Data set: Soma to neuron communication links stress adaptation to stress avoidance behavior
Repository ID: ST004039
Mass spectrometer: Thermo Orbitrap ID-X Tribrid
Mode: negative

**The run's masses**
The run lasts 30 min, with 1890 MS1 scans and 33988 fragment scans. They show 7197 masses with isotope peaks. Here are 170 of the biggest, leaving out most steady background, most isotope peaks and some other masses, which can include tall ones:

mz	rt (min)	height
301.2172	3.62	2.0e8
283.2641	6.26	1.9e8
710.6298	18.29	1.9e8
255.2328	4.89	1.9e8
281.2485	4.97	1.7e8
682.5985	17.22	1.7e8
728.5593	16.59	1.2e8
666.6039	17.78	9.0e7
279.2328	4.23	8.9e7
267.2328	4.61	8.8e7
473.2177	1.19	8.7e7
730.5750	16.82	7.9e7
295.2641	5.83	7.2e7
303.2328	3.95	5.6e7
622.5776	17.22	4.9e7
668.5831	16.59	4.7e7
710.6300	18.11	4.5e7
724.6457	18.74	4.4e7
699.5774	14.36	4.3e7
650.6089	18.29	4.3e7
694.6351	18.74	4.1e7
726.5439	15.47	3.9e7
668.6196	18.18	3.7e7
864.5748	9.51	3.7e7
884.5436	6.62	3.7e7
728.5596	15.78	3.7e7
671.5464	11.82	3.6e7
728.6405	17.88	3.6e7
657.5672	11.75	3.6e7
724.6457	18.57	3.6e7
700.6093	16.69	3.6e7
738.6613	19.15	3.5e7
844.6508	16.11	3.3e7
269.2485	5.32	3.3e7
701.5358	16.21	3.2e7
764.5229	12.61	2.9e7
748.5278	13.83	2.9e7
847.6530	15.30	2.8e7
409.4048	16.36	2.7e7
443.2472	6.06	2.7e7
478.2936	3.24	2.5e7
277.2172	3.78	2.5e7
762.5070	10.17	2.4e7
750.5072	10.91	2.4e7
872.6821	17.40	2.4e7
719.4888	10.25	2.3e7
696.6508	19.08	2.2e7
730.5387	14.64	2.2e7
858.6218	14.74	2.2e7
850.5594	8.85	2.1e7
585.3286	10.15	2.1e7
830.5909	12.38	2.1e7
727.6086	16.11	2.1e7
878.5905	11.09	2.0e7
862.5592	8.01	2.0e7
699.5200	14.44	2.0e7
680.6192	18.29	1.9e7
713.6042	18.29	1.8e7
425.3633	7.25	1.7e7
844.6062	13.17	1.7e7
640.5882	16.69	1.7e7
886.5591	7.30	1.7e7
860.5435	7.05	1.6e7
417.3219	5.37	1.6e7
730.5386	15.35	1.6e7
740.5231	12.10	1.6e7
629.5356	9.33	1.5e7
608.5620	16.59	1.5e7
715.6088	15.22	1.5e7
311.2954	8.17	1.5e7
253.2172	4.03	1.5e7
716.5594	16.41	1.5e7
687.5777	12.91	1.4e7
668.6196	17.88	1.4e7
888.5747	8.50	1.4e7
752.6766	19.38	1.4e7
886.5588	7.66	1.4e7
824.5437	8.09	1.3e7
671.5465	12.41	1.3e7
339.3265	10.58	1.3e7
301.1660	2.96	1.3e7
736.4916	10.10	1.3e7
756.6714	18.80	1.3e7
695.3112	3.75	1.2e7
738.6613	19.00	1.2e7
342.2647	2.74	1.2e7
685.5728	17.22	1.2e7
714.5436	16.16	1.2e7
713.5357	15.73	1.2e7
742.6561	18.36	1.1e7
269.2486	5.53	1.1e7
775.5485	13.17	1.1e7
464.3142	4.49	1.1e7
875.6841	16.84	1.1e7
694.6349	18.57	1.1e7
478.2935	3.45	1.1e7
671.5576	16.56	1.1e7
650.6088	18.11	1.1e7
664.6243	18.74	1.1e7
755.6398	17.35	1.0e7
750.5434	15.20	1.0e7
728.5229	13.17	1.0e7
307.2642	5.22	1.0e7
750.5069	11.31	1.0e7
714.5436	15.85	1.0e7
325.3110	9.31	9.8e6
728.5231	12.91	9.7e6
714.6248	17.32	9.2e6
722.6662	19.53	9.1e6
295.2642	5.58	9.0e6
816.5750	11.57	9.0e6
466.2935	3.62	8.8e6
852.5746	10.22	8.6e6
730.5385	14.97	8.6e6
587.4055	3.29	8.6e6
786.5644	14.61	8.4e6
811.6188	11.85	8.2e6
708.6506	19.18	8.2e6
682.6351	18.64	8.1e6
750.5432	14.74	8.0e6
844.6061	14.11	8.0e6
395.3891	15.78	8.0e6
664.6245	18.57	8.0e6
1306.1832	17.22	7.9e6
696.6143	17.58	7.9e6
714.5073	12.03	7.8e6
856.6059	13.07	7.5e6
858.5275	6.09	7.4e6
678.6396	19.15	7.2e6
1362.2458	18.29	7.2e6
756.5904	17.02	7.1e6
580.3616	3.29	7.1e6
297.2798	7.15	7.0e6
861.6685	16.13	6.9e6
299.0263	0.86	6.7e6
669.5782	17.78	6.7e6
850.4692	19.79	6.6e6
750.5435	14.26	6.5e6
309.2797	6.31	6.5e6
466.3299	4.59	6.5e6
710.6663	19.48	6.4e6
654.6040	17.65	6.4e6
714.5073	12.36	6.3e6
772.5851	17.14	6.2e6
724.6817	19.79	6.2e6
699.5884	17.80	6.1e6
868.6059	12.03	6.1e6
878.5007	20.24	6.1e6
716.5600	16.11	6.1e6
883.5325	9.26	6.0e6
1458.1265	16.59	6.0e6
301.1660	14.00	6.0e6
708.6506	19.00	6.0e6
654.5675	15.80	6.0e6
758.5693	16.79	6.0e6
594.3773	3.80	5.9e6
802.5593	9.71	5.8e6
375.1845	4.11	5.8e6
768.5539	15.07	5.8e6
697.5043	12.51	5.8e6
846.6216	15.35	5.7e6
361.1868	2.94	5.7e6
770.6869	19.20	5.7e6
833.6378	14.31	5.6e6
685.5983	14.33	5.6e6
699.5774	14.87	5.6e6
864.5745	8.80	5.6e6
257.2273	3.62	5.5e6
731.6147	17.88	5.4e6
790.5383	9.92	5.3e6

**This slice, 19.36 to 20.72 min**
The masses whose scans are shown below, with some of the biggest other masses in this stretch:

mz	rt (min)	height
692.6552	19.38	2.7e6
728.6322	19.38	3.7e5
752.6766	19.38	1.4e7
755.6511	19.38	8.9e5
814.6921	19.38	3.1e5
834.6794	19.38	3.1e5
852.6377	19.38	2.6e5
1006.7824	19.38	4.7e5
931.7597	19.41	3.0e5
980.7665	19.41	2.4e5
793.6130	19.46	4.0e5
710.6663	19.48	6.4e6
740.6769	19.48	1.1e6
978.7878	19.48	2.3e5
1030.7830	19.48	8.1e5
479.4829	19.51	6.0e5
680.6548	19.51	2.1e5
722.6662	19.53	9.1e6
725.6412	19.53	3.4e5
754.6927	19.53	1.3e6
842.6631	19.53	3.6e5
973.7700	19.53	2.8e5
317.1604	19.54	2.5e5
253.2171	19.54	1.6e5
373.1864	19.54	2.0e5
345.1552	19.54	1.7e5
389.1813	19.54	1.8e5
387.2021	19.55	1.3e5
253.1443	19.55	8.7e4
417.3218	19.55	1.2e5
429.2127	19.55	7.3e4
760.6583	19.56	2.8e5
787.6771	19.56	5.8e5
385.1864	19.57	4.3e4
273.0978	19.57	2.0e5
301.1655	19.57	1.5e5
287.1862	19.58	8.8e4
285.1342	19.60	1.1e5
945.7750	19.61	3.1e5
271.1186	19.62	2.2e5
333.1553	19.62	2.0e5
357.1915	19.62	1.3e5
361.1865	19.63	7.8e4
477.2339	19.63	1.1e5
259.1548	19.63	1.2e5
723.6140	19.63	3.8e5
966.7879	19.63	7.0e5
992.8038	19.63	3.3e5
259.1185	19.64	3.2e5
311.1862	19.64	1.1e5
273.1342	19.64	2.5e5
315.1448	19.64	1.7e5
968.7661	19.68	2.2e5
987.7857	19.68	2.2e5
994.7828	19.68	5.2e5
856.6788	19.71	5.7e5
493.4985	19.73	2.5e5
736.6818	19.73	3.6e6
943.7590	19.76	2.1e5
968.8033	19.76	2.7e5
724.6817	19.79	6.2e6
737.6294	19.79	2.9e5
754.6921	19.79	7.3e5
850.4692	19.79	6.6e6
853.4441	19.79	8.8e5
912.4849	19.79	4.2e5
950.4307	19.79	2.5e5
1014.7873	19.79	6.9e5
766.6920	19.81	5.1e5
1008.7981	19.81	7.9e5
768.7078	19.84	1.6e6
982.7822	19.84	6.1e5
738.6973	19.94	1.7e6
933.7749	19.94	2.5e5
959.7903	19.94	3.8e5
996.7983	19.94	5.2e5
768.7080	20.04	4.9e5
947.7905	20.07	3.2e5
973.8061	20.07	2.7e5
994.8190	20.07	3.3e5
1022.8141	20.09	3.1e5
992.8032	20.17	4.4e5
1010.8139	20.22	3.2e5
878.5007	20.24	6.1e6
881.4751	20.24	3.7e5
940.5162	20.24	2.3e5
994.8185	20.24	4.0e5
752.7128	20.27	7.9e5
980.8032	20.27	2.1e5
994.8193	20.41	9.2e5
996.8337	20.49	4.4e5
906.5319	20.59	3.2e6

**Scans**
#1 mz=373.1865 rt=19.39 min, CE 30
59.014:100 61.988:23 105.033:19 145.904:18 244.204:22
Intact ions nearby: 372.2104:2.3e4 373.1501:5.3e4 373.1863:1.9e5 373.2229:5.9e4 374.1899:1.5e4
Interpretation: Ion formula probably C18H29O8-.
Annotated peaks:
  59.014 C2H3O2-

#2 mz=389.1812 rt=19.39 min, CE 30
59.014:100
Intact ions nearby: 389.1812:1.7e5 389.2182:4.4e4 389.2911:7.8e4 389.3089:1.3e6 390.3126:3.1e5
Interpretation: Ion formula probably C18H29O9-. The spectrum may be mixed.
Annotated peaks:
  59.014 C2H3O2-

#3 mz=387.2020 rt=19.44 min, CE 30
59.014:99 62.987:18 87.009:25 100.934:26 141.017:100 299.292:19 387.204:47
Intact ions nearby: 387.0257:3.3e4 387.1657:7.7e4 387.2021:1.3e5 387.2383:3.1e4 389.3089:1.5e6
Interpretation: Ion formula probably C19H31O8-. Another ion of the same compound would help confirm this. The spectrum may be mixed.

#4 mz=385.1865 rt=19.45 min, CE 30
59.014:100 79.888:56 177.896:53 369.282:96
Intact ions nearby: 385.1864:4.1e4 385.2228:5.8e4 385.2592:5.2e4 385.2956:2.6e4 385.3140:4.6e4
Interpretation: Ion formula probably C19H29O8-. This scan alone may not settle the call. Much of the strong signal is not assigned to this ion. The spectrum may be mixed.

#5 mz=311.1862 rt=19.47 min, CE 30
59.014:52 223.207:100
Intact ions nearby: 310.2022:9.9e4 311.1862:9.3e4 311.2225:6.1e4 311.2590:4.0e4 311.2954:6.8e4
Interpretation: Ion formula probably C17H27O5-. The spectrum may be mixed.
Annotated peaks:
  223.207 C15H27O- loss of C2O4
  59.014 C2H3O2-

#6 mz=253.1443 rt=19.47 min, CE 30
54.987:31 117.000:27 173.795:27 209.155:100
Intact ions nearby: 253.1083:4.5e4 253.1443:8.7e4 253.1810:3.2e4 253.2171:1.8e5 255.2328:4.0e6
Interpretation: Likely formula C14H22O4 ([M-H]-, ion C14H21O4-). The spectrum may be mixed.
Chance of each structure for C14H22O4 [M-H]-:
  0.26 C=C1C(=O)OC(CCCCCCCC)C1C(=O)O
  0.03 4-methyl-2-octyl-5-oxo-2H-furan-3-carboxylic acid, CCCCCCCCC1OC(=O)C(C)=C1C(=O)O
  0.71 not listed
Annotated peaks:
  209.155 C13H21O2- loss of CO2

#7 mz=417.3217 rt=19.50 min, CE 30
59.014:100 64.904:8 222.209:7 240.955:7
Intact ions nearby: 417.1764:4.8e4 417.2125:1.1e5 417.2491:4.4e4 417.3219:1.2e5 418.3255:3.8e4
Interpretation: Ion formula C23H45O6-; adduct and structure open.
Annotated peaks:
  59.014 C2H3O2-

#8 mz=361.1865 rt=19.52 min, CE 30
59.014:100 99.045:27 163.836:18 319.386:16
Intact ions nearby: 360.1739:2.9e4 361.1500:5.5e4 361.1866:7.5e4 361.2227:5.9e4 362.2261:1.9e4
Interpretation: Ion formula C17H29O8-; adduct and structure open.
Annotated peaks:
  99.045 C5H7O2-
  59.014 C2H3O2-

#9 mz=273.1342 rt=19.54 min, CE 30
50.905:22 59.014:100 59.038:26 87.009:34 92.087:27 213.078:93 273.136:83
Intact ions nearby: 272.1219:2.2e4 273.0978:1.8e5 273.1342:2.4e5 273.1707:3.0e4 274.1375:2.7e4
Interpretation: Ion formula C13H21O6-; adduct and structure open.
Annotated peaks:
  273.136 C13H21O6- (precursor)
  213.078 C10H13O5- loss of C3H8O
  87.009 C3H3O3-
  59.014 C2H3O2-

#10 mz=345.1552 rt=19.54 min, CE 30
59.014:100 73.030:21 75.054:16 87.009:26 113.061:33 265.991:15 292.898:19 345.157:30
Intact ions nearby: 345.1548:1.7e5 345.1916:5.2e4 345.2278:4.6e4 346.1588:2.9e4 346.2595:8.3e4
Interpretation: Ion formula C16H25O8-; adduct and structure open.
Annotated peaks:
  345.157 C16H25O8- (precursor)
  113.061 C6H9O2-
  87.009 C3H3O3-
  73.030 C3H5O2-
  59.014 C2H3O2-

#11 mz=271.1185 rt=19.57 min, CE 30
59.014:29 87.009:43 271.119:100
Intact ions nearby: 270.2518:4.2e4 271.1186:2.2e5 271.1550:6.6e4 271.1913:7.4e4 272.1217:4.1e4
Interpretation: Ion formula C13H19O6-; adduct and structure open.
Annotated peaks:
  271.119 C13H19O6- (precursor)
  87.009 C3H3O3-
  59.014 C2H3O2-

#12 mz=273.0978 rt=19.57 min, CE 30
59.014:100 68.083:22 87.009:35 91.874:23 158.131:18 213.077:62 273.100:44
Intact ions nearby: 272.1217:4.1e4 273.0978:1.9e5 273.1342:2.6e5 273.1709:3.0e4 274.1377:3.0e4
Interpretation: Ion formula C12H17O7-; adduct and structure open.
Annotated peaks:
  273.100 C12H17O7- (precursor)
  213.077 C10H13O5- loss of C2H4O2
  87.009 C3H3O3-
  59.014 C2H3O2-

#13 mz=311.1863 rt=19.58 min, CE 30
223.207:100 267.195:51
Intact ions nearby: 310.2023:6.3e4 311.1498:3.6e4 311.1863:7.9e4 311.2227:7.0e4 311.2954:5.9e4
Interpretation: Ion formula C17H27O5-; adduct and structure open.
Annotated peaks:
  223.207 C15H27O- loss of C2O4

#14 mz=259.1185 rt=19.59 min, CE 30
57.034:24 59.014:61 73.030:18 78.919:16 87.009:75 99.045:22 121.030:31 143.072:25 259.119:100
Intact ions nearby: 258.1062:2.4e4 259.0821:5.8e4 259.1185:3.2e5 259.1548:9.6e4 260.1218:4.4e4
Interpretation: Ion formula C12H19O6-; adduct and structure open.
Annotated peaks:
  259.119 C12H19O6- (precursor)
  143.072 C7H11O3-
  121.030 C7H5O2-
  99.045 C5H7O2-
  87.009 C3H3O3-
  73.030 C3H5O2-
  59.014 C2H3O2-
  57.034 C3H5O-

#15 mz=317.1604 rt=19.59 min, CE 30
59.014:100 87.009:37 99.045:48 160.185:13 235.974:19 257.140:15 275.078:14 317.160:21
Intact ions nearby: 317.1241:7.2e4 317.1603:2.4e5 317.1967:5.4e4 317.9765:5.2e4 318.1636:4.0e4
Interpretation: Ion formula probably C15H25O7-.
Annotated peaks:
  317.160 C15H25O7- (precursor)
  257.140 C13H21O5- loss of C2H4O2
  99.045 C5H7O2-
  87.009 C3H3O3-
  59.014 C2H3O2-

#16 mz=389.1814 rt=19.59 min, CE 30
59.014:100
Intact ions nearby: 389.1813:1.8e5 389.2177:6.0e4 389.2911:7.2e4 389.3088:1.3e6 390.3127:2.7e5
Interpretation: Ion formula C18H29O9-; adduct and structure open.
Annotated peaks:
  59.014 C2H3O2-

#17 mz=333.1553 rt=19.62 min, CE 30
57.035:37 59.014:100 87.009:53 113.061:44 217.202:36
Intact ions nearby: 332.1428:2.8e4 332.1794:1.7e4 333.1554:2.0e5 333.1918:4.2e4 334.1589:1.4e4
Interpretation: Ion formula probably C15H25O8-.
Annotated peaks:
  113.061 C6H9O2-
  87.009 C3H3O3-
  59.014 C2H3O2-
  57.035 C3H5O-

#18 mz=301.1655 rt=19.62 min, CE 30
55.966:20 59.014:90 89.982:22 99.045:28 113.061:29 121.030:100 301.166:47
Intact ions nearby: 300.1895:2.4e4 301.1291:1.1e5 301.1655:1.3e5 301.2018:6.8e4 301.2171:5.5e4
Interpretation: Ion formula C15H25O6-; adduct and structure open.
Annotated peaks:
  301.166 C15H25O6- (precursor)
  121.030 C7H5O2-
  113.061 C6H9O2-
  99.045 C5H7O2-
  59.014 C2H3O2-

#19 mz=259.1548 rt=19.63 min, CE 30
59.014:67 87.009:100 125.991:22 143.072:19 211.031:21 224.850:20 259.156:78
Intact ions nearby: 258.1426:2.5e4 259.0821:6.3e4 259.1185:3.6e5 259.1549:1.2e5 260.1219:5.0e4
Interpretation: Ion formula C13H23O5-; adduct and structure open.
Annotated peaks:
  259.156 C13H23O5- (precursor)
  143.072 C7H11O3-
  87.009 C3H3O3-
  59.014 C2H3O2-

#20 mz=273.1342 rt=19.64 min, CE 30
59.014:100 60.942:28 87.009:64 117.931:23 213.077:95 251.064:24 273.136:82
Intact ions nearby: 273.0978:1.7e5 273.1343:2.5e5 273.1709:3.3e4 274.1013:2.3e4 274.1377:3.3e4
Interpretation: Ion formula C13H21O6-; adduct and structure open.
Annotated peaks:
  273.136 C13H21O6- (precursor)
  213.077 C10H13O5- loss of C3H8O
  87.009 C3H3O3-
  59.014 C2H3O2-

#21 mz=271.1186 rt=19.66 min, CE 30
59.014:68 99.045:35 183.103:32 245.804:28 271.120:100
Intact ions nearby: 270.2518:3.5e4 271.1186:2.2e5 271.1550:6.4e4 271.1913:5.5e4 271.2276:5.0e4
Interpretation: Ion formula probably C13H19O6-.
Annotated peaks:
  271.120 C13H19O6- (precursor)
  183.103 C10H15O3- loss of C3H4O3
  99.045 C5H7O2-
  59.014 C2H3O2-

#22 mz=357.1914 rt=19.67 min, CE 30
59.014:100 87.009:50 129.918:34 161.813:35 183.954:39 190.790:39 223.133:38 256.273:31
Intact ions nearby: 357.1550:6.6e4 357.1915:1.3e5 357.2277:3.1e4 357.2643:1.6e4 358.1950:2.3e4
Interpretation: Ion formula probably C18H29O7-. The spectrum may be mixed.
Annotated peaks:
  223.133 C13H19O3-
  87.009 C3H3O3-
  59.014 C2H3O2-

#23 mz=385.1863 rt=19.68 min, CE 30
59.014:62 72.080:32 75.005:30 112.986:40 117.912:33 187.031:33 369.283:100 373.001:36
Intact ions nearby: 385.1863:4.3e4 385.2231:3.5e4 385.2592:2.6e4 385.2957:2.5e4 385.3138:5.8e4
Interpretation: Ion formula probably C19H29O8-. Another ion of the same compound would help confirm this. Much of the strong signal is not assigned to this ion. The spectrum may be mixed.

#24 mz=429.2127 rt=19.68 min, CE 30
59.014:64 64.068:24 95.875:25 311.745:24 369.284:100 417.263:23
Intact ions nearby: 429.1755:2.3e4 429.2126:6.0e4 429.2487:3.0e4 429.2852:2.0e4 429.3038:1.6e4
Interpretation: Ion formula probably C21H33O9-. Another ion of the same compound would help confirm this. Much of the strong signal is not assigned to this ion. The spectrum may be mixed.

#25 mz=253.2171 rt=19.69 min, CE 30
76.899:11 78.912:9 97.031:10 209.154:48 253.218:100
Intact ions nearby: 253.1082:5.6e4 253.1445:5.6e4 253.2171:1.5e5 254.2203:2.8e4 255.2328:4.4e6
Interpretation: Likely formula C16H30O2 ([M-H]-, ion C16H29O2-). The spectrum may be mixed.
Annotated peaks:
  253.218 C16H29O2- (precursor)
  209.154 C13H21O2- loss of C3H8

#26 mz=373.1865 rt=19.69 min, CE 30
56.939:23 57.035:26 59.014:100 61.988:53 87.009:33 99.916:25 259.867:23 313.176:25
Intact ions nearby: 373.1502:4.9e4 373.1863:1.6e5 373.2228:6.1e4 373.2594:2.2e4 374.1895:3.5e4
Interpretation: Ion formula probably C18H29O8-. This scan alone may not settle the call.
Annotated peaks:
  87.009 C3H3O3-
  59.014 C2H3O2-
  57.035 C3H5O-

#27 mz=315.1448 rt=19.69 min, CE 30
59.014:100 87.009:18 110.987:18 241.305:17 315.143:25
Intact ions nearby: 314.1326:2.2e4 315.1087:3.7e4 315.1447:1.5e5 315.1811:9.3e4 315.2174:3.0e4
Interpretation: Ion formula C15H23O7-; adduct and structure open. This scan alone may not settle the call. The spectrum may be mixed.
Annotated peaks:
  315.143 C15H23O7- (precursor)
  87.009 C3H3O3-
  59.014 C2H3O2-

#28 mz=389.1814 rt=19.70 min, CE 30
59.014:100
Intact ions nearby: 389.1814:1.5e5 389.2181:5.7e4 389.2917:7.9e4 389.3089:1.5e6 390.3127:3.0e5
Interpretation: Ion formula probably C18H29O9-. The spectrum may be mixed.
Annotated peaks:
  59.014 C2H3O2-

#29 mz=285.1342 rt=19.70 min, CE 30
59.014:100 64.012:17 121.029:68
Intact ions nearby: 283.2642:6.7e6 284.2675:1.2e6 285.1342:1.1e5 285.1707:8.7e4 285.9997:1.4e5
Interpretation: Ion formula probably C14H21O6-. The spectrum may be mixed.
Annotated peaks:
  121.029 C7H5O2-
  59.014 C2H3O2-

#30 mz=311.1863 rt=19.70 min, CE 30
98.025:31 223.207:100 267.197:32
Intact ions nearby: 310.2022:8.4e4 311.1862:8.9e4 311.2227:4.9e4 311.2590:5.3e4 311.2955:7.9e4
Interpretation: Ion formula C17H27O5-; adduct and structure open. This scan alone may not settle the call. The spectrum may be mixed.
Annotated peaks:
  267.197 C16H27O3- loss of CO2
  223.207 C15H27O- loss of C2O4

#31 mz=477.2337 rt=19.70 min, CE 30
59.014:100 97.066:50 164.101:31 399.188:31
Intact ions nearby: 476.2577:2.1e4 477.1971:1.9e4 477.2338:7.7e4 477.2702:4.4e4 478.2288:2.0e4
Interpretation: Ion formula probably C22H37O11-. The spectrum may be mixed.
Annotated peaks:
  399.188 C16H31O11- loss of C6H6
  97.066 C6H9O-
  59.014 C2H3O2-

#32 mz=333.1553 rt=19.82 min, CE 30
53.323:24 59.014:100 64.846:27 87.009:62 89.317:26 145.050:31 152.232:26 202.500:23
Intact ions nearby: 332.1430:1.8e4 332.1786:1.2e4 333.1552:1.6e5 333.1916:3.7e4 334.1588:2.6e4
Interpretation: Ion formula probably C15H25O8-.
Annotated peaks:
  145.050 C6H9O4-
  87.009 C3H3O3-
  59.014 C2H3O2-

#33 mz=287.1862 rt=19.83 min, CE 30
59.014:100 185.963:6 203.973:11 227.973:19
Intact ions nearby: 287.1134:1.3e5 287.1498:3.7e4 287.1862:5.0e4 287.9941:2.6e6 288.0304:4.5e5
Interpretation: Ion formula probably C15H27O5-. Another ion of the same compound would help confirm this. The spectrum may be mixed.
Annotated peaks:
  59.014 C2H3O2-

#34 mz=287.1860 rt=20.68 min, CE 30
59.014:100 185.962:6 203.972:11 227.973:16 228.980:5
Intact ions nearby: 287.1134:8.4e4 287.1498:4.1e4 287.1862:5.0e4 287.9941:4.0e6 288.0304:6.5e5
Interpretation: Ion formula C15H27O5-; adduct and structure open. Another ion of the same compound would help confirm this.
Annotated peaks:
  59.014 C2H3O2-

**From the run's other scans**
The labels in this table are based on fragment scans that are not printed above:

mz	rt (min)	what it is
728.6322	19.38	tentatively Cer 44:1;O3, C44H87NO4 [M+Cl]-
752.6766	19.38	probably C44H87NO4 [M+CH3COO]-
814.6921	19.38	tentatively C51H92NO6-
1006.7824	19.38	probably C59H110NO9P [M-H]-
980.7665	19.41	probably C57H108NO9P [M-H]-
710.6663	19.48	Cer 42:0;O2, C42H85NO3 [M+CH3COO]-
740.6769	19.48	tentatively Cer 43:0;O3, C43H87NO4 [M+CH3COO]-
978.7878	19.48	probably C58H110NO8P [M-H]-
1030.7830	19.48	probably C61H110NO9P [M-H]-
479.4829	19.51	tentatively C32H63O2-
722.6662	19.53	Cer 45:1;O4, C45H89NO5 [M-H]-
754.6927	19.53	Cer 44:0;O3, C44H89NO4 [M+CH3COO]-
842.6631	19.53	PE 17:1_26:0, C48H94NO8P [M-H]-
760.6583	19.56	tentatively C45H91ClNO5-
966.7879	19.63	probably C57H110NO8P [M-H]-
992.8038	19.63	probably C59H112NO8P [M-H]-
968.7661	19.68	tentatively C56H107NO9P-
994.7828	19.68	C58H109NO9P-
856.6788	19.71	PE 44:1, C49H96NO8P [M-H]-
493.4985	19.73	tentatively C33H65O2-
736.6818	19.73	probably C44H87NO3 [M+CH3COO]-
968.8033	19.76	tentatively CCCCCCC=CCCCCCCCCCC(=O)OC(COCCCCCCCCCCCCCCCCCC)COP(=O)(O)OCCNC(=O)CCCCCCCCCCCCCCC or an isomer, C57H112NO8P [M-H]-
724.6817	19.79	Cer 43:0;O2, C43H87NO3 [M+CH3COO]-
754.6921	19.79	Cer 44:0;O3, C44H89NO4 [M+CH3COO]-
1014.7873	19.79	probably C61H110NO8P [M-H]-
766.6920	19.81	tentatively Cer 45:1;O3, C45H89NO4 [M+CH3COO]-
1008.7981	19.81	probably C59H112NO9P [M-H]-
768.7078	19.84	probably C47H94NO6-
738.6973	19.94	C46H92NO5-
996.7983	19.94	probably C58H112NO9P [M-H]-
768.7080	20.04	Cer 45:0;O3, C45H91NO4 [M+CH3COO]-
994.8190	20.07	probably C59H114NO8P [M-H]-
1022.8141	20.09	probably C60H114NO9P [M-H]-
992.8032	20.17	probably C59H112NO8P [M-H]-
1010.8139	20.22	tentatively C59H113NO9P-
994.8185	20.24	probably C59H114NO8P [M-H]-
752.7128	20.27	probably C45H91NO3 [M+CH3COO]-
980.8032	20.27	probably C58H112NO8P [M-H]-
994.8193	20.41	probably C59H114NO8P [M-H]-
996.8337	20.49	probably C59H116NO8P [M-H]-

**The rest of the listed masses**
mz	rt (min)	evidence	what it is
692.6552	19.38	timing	probably [M-H]- of the molecule that gives 728.6322 (tentatively Cer 44:1;O3)
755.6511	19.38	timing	probably [M+NO3]- of the molecule that gives 728.6322 (tentatively Cer 44:1;O3)
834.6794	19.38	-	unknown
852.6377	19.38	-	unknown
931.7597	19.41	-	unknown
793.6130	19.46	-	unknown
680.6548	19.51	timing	probably [M-H]- of the molecule that gives 740.6769 (tentatively Cer 43:0;O3)
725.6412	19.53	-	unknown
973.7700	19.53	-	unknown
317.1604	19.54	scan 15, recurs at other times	tentatively C15H25O7- (perhaps background, or a peak's tail)
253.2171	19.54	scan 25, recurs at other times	probably C16H30O2 [M-H]- (the spectrum may be mixed) (perhaps background, or a peak's tail)
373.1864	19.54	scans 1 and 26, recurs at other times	tentatively C18H29O8- (perhaps background, or a peak's tail)
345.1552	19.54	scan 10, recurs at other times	C16H25O8- (perhaps background, or a peak's tail)
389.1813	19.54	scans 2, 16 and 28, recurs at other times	tentatively C18H29O9- (the spectrum may be mixed) (perhaps background, or a peak's tail)
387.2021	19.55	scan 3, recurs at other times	tentatively C19H31O8- (the spectrum may be mixed) (perhaps background, or a peak's tail)
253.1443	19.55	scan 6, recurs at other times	probably C14H22O4 [M-H]- (the spectrum may be mixed) (perhaps background, or a peak's tail)
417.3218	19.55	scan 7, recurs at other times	C23H45O6- (perhaps background, or a peak's tail)
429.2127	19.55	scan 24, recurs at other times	tentatively C21H33O9- (the spectrum may be mixed) (perhaps background, or a peak's tail)
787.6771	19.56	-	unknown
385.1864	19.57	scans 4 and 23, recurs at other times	tentatively C19H29O8- (the spectrum may be mixed) (perhaps background, or a peak's tail)
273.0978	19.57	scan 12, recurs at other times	C12H17O7- (perhaps background, or a peak's tail)
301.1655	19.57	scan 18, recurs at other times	C15H25O6- (perhaps background, or a peak's tail)
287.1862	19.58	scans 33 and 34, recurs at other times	tentatively C15H27O5- (the spectrum may be mixed) (perhaps background, or a peak's tail)
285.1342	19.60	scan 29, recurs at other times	tentatively C14H21O6- (the spectrum may be mixed) (perhaps background, or a peak's tail)
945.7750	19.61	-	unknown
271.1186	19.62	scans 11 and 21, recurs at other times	C13H19O6- (perhaps background, or a peak's tail)
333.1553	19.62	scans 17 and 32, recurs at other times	tentatively C15H25O8- (perhaps background, or a peak's tail)
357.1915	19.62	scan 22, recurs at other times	tentatively C18H29O7- (the spectrum may be mixed) (perhaps background, or a peak's tail)
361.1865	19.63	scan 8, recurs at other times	C17H29O8- (perhaps background, or a peak's tail)
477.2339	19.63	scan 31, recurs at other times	tentatively C22H37O11- (the spectrum may be mixed) (perhaps background, or a peak's tail)
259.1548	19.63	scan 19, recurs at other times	C13H23O5- (perhaps background, or a peak's tail)
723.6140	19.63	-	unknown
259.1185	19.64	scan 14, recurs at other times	C12H19O6- (perhaps background, or a peak's tail)
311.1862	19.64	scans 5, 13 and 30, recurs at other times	tentatively C17H27O5- (the spectrum may be mixed) (perhaps background, or a peak's tail)
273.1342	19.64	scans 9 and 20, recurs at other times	C13H21O6- (perhaps background, or a peak's tail)
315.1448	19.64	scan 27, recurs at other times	probably C15H23O7- (the spectrum may be mixed) (perhaps background, or a peak's tail)
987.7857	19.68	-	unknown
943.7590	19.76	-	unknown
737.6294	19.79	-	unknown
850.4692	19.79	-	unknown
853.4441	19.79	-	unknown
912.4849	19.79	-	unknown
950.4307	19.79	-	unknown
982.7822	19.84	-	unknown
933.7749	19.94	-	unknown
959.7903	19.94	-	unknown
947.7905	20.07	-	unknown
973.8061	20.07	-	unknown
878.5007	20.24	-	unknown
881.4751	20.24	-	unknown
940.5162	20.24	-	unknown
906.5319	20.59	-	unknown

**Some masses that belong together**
- At 19.38 min, 3 masses probably come from one molecule, tentatively Cer 44:1;O3 (C44H87NO4): 728.6322 [M+Cl]-, 692.6552 [M-H]- and 755.6511 [M+NO3]-.
- At 19.48 min, 2 masses probably come from one molecule, tentatively Cer 43:0;O3 (C43H87NO4): 740.6769 [M+CH3COO]- and 680.6548 [M-H]-.